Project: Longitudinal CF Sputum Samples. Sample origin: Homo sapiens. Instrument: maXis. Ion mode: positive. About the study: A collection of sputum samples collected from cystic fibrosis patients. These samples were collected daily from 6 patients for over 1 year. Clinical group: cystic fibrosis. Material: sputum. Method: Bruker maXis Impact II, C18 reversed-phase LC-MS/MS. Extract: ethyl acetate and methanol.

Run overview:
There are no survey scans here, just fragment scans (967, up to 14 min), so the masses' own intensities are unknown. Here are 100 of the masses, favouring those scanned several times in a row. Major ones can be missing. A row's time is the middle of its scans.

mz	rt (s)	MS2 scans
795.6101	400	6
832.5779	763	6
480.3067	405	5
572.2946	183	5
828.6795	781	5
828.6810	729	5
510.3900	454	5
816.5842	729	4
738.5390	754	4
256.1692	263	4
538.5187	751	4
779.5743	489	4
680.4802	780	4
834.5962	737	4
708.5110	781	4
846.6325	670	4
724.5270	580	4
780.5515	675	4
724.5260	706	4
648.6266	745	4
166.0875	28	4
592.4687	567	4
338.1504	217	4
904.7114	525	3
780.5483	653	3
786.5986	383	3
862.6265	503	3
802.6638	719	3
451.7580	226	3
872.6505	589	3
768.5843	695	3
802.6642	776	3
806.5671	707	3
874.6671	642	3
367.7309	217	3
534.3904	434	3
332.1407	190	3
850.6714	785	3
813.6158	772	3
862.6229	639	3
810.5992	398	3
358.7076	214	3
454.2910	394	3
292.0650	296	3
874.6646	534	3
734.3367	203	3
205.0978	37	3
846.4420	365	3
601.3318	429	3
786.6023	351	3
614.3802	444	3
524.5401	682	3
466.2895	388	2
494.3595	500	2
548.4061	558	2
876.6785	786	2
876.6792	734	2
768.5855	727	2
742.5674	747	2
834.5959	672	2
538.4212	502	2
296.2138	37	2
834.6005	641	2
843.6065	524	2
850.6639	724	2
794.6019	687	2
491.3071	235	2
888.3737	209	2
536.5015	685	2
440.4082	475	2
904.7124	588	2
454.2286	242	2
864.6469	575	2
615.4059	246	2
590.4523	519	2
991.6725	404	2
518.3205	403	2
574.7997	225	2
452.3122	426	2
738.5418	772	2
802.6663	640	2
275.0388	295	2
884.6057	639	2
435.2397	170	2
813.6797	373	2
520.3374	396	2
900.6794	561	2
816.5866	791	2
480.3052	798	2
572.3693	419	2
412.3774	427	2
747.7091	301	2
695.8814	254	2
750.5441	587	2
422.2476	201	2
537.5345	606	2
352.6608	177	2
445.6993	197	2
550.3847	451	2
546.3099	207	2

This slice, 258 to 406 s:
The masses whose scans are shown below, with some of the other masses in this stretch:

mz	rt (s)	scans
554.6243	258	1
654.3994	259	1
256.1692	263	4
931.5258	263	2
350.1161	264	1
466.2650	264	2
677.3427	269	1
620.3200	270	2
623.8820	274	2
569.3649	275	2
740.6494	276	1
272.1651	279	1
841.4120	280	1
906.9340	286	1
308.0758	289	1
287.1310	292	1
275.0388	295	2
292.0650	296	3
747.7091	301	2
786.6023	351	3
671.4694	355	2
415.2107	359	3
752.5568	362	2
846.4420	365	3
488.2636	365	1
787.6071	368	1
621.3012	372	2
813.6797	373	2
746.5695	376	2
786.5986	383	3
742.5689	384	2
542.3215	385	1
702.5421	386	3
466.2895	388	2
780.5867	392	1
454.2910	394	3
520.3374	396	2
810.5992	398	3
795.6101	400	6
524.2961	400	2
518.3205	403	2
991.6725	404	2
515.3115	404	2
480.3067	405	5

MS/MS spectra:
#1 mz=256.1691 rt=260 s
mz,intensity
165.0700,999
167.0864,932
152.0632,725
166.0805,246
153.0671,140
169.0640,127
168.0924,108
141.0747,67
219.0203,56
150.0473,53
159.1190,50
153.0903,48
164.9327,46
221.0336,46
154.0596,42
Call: Ion formula C17H22NO+; adduct and structure open. Estimated probability 1.00. Class: Benzene and substituted derivatives.
Peak formulas, by exact mass: m/z 159.1190 C12H15+ (loss of C5H7NO); m/z 167.0864 C13H11+ (loss of C4H11NO); m/z 169.0640 C12H9O+ (loss of C5H13N)

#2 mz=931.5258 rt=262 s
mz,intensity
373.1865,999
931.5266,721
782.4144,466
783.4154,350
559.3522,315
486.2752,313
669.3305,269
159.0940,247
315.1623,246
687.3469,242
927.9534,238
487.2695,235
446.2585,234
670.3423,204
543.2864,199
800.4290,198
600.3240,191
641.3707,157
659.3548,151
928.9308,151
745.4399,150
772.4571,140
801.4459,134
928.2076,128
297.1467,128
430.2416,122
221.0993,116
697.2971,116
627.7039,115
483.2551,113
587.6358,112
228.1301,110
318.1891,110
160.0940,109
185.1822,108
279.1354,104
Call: Ion C44H71N10O12+, likely [M+H]+ of C44H70N10O12; structure open. This scan alone may not settle the call. Estimated probability 0.73.
Peak formulas, by exact mass: m/z 159.0940 C10H11N2+; m/z 931.5266 C44H71N10O12+ precursor

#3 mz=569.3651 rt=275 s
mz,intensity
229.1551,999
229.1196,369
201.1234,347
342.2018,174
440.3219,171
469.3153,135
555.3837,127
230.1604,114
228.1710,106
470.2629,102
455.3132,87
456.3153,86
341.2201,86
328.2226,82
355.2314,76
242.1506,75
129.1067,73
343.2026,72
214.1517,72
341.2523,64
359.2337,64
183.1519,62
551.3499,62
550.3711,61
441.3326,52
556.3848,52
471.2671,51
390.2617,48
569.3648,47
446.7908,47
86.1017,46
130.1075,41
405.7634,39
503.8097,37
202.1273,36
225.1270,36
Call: Best ion formula, uncertain: C27H49N6O7+. This scan alone may not settle the call. Estimated probability 0.80.
Peak formulas, by exact mass: m/z 183.1519 C10H19N2O+; m/z 201.1234 C9H17N2O3+; m/z 228.1710 C11H22N3O2+; m/z 229.1551 C11H21N2O3+; m/z 242.1506 C11H20N3O3+; m/z 341.2201 C16H29N4O4+; m/z 355.2314 C12H31N6O6+; m/z 456.3153 C22H42N5O5+; m/z 470.2629 C21H36N5O7+ (loss of C6H13N); m/z 569.3648 C27H49N6O7+ precursor

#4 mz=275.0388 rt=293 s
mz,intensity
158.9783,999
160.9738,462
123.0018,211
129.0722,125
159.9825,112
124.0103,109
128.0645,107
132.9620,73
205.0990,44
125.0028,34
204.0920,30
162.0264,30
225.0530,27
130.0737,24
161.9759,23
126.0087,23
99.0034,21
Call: Best ion formula, uncertain: C16H13Cl2+. Estimated probability 0.65.
Peak formulas, by exact mass: m/z 123.0018 C7H4Cl+; m/z 129.0722 C10H9+; m/z 132.9620 C5H3Cl2+; m/z 158.9783 C7H5Cl2+

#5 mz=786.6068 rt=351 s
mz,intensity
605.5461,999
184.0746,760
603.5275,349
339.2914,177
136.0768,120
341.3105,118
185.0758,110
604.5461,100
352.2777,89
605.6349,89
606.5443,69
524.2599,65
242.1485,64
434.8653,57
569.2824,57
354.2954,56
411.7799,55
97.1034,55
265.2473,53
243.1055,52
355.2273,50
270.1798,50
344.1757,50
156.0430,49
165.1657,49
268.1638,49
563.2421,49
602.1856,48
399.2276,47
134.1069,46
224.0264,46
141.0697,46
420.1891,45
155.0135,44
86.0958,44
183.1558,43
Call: Best ion formula, uncertain: C44H85NO8P+. Estimated probability 0.88. Class: Glycerophospholipids. This scan alone may not settle the call.
Peak formulas, by exact mass: m/z 86.0958 C5H12N+; m/z 97.1034 C7H13+; m/z 136.0768 C8H10NO+; m/z 156.0430 C3H11NO4P+; m/z 165.1657 C12H21+; m/z 339.2914 C21H39O3+

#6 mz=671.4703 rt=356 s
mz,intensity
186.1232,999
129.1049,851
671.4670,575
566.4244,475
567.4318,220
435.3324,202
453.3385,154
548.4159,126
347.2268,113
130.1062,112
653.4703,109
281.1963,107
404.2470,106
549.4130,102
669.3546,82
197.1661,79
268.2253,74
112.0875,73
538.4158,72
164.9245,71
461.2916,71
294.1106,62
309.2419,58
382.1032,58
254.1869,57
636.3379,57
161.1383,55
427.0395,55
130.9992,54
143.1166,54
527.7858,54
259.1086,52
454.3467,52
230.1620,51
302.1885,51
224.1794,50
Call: Ion C33H63N6O8+, likely [M+H]+ of C33H62N6O8; structure open. Estimated probability 0.78.
Peak formulas, by exact mass: m/z 112.0875 C5H10N3+; m/z 130.9992 C4H3O5+; m/z 197.1661 C11H21N2O+; m/z 230.1620 C9H20N5O2+; m/z 254.1869 C13H24N3O2+; m/z 259.1086 C14H15N2O3+; m/z 461.2916 C22H41N2O8+; m/z 653.4703 C33H61N6O7+ (loss of H2O); m/z 671.4670 C33H63N6O8+ precursor

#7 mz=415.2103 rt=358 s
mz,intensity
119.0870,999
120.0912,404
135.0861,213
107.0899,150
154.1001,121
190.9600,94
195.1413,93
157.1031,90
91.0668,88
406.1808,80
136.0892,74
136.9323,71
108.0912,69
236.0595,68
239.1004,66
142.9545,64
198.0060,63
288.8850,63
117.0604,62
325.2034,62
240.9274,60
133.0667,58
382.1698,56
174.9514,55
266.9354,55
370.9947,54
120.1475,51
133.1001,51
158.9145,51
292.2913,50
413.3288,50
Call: Ion C24H31O6+, likely [M+H]+ of C24H30O6; structure open. Estimated probability 0.80.
Peak formulas, by exact mass: m/z 119.0870 C9H11+; m/z 133.0667 C9H9O+; m/z 133.1001 C10H13+; m/z 157.1031 C12H13+

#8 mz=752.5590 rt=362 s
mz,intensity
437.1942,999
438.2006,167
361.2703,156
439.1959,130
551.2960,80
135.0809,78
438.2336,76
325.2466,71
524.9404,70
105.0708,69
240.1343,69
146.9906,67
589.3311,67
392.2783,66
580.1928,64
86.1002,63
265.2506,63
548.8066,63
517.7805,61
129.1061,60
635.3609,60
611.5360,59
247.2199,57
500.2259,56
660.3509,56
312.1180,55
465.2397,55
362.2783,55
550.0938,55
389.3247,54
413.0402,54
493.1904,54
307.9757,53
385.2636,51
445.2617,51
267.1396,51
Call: Best ion formula, uncertain: C43H79NO7P+. Much of the strong signal is not assigned to this ion.

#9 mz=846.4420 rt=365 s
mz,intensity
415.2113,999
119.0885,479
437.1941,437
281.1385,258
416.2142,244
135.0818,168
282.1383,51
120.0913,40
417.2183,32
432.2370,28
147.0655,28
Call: Ion C48H64NO12+, likely [2M+NH4]+ of C24H30O6; structure open. Another ion of the same compound would help confirm this. Estimated probability 0.70.
Peak formulas, by exact mass: m/z 135.0818 C9H11O+; m/z 281.1385 C15H21O5+

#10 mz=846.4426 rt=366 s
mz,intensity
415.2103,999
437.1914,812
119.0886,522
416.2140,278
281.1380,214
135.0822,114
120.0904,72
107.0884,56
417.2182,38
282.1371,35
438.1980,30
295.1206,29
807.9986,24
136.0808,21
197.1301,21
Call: Best ion formula, uncertain: C48H64NO12+. Another ion of the same compound would help confirm this. Estimated probability 0.65.
Peak formulas, by exact mass: m/z 135.0822 C9H11O+; m/z 281.1380 C15H21O5+; m/z 437.1914 C33H25O+

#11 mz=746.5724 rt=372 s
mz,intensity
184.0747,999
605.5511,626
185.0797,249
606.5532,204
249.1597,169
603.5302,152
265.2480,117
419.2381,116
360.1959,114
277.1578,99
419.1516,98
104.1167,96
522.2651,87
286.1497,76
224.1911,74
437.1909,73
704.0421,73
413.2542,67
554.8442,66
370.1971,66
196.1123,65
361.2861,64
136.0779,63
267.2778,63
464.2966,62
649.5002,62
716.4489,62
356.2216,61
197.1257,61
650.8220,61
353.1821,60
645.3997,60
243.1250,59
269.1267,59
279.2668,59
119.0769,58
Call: Best ion formula, uncertain: C41H81NO8P+. Estimated probability 0.81.
Peak formulas, by exact mass: m/z 136.0779 C8H10NO+; m/z 243.1250 C12H19O5+; m/z 279.2668 C19H35O+; m/z 361.2861 C20H42O3P+; m/z 605.5511 C39H73O4+

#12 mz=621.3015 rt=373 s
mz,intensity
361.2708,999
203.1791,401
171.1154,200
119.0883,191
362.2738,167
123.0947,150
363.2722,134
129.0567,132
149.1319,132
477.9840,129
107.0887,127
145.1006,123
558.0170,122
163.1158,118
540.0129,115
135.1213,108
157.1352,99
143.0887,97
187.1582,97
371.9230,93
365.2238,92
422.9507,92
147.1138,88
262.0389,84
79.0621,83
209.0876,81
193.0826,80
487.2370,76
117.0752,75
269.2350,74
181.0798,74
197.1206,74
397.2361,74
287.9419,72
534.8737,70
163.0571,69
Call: A weak lead: LPI 20:4, C29H49O12P, [M+H]+. This scan alone may not settle the call. Estimated probability 0.61.
Peak formulas, by exact mass: m/z 129.0567 C6H9O3+; m/z 145.1006 C11H13+; m/z 149.1319 C11H17+; m/z 203.1791 C15H23+; m/z 365.2238 C21H34O3P+; m/z 397.2361 C18H38O7P+

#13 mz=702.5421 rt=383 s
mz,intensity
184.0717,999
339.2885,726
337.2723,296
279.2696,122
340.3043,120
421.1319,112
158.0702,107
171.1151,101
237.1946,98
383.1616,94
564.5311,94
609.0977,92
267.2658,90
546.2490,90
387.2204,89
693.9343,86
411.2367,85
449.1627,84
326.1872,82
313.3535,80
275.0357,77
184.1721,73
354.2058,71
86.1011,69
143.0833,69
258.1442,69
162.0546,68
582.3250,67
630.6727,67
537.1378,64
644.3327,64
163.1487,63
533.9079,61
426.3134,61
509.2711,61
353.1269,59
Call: Best ion formula, uncertain: C39H77NO7P+.

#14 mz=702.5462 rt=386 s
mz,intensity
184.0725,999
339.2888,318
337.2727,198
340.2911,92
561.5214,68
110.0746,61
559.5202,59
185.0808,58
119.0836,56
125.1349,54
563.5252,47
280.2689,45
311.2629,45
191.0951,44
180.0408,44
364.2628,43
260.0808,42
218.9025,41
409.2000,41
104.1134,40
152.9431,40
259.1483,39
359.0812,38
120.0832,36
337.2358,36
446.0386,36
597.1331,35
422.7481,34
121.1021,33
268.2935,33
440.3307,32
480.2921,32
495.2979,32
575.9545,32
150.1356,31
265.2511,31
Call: Ion formula C39H77NO7P+; adduct and structure open. Estimated probability 0.91. Class: Glycerophospholipids. This scan alone may not settle the call.
Peak formulas, by exact mass: m/z 125.1349 C9H17+; m/z 180.0408 C5H11NO4P+; m/z 185.0808 C9H13O4+; m/z 337.2727 C21H37O3+; m/z 339.2888 C21H39O3+; m/z 563.5252 C33H72O4P+

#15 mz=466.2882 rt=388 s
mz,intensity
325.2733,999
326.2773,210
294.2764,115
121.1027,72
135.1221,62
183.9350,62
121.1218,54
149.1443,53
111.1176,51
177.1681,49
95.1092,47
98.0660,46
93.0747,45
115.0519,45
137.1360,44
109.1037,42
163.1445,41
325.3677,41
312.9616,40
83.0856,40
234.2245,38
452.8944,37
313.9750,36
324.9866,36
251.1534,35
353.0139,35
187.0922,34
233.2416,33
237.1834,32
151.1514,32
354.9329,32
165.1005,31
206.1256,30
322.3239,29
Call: Best ion formula, uncertain: C22H45NO7P+. Estimated probability 0.80.
Peak formulas, by exact mass: m/z 111.1176 C8H15+; m/z 121.1027 C9H13+; m/z 325.2733 C20H37O3+

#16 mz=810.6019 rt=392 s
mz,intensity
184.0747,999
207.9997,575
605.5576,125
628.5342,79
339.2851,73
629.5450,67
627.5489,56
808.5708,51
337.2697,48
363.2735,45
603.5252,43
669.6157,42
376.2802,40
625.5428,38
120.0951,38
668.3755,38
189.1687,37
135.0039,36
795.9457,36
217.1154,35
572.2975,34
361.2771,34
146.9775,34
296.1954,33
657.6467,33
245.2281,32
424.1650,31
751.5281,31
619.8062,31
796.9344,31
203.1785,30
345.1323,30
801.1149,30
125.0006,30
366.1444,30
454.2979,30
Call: Ion C46H85NO8P+, likely [M+H]+ of C46H84NO8P; structure open. Estimated probability 0.83. Class: Glycerophospholipids.
Peak formulas, by exact mass: m/z 207.9997 C5H7NO6P+; m/z 605.5576 C39H73O4+; m/z 628.5342 C40H70NO4+

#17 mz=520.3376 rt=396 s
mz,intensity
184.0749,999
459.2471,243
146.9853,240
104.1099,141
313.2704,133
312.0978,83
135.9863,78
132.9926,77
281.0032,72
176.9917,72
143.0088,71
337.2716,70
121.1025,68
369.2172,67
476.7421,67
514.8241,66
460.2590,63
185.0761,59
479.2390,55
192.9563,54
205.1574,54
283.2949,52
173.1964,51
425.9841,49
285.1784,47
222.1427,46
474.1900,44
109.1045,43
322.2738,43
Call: Ion C26H51NO7P+, likely [M+H]+ of C26H50NO7P; structure open. Estimated probability 0.91. Class: Glycerophospholipids.
Peak formulas, by exact mass: m/z 121.1025 C9H13+; m/z 146.9853 C4H4O4P+; m/z 192.9563 C4H2O7P+; m/z 205.1574 C14H21O+; m/z 322.2738 C20H36NO2+; m/z 337.2716 C21H37O3+

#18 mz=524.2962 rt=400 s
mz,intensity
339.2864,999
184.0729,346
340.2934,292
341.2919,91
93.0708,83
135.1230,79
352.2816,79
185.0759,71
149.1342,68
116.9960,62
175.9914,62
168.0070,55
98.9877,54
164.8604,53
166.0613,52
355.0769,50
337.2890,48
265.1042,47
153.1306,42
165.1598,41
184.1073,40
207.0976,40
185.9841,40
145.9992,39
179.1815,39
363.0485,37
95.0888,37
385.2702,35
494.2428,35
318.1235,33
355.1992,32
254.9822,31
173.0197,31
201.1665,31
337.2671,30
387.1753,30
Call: Likely the lipid LPS 18:1 (C24H46NO9P, [M+H]+). Estimated probability 0.80.
Peak formulas, by exact mass: m/z 93.0708 C7H9+; m/z 149.1342 C11H17+; m/z 337.2890 C18H42O3P+

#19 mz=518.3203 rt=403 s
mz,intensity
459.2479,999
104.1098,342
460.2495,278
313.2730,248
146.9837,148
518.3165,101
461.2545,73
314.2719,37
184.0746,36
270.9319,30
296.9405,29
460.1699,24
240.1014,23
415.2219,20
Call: Lipid LPC 16:0 (C24H50NO7P, [M+Na]+); chains and positions are not fixed. Estimated probability 0.95.
Peak formulas, by exact mass: m/z 313.2730 C19H37O3+; m/z 459.2479 C21H41NaO7P+ (loss of C3H9N)

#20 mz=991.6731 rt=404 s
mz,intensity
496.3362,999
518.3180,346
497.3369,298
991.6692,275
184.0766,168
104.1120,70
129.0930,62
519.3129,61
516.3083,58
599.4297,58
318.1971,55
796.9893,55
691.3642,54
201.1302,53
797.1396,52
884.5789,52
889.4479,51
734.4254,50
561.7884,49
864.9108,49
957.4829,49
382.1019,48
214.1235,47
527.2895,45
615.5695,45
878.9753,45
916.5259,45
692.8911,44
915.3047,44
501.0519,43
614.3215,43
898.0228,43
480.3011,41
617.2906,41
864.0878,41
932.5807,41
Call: Elutes with scan 19, and together they fit one molecule, C24H50NO7P, as [M+Na]+ there and [2M+H]+ here. That would make the ion C48H101N2O14P2+.
Peak formulas, by exact mass: m/z 129.0930 C7H13O2+; m/z 615.5695 C36H75N2O5+; m/z 691.3642 C30H61O13P2+; m/z 991.6692 C48H101N2O14P2+ precursor

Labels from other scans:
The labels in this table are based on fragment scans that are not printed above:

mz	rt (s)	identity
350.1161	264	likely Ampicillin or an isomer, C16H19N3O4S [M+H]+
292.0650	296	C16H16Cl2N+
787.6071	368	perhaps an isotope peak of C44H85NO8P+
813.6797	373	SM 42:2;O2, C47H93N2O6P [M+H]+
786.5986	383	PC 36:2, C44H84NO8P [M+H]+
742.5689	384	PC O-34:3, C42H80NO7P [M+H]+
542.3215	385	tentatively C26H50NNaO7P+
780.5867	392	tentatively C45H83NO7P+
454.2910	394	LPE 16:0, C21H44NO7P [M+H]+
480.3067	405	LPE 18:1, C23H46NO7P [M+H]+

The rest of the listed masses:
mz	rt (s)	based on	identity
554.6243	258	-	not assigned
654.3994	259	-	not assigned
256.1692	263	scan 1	C17H22NO+
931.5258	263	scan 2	probably C44H70N10O12 [M+H]+
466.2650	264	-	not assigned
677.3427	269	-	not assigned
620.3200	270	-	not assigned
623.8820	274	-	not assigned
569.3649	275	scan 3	tentatively C27H49N6O7+
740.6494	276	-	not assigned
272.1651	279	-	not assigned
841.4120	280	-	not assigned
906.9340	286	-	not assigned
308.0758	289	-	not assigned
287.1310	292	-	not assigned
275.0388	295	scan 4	tentatively C16H13Cl2+
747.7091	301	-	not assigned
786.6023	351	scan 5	tentatively C44H85NO8P+
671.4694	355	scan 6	probably C33H62N6O8 [M+H]+
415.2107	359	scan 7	probably C24H30O6 [M+H]+
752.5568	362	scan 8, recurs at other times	tentatively C43H79NO7P+ (the spectrum may be mixed) (perhaps background, or a peak's tail)
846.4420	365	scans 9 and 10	probably C24H30O6 [2M+NH4]+
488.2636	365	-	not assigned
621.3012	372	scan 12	tentatively LPI 20:4, C29H49O12P [M+H]+
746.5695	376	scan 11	tentatively C41H81NO8P+
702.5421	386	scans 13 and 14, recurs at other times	tentatively C39H77NO7P+ (perhaps background, or a peak's tail)
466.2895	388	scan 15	tentatively C22H45NO7P+
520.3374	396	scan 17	probably C26H50NO7P [M+H]+
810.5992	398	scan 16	probably C46H84NO8P [M+H]+
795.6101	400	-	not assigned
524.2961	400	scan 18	likely LPS 18:1, C24H46NO9P [M+H]+
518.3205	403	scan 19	LPC 16:0, C24H50NO7P [M+Na]+
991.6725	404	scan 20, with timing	probably [2M+H]+ of the molecule that gives 518.3205 (LPC 16:0)
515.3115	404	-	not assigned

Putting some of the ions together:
- At 403 s, 2 masses probably come from one molecule, LPC 16:0 (C24H50NO7P): 518.3205 [M+Na]+ and 991.6725 [2M+H]+.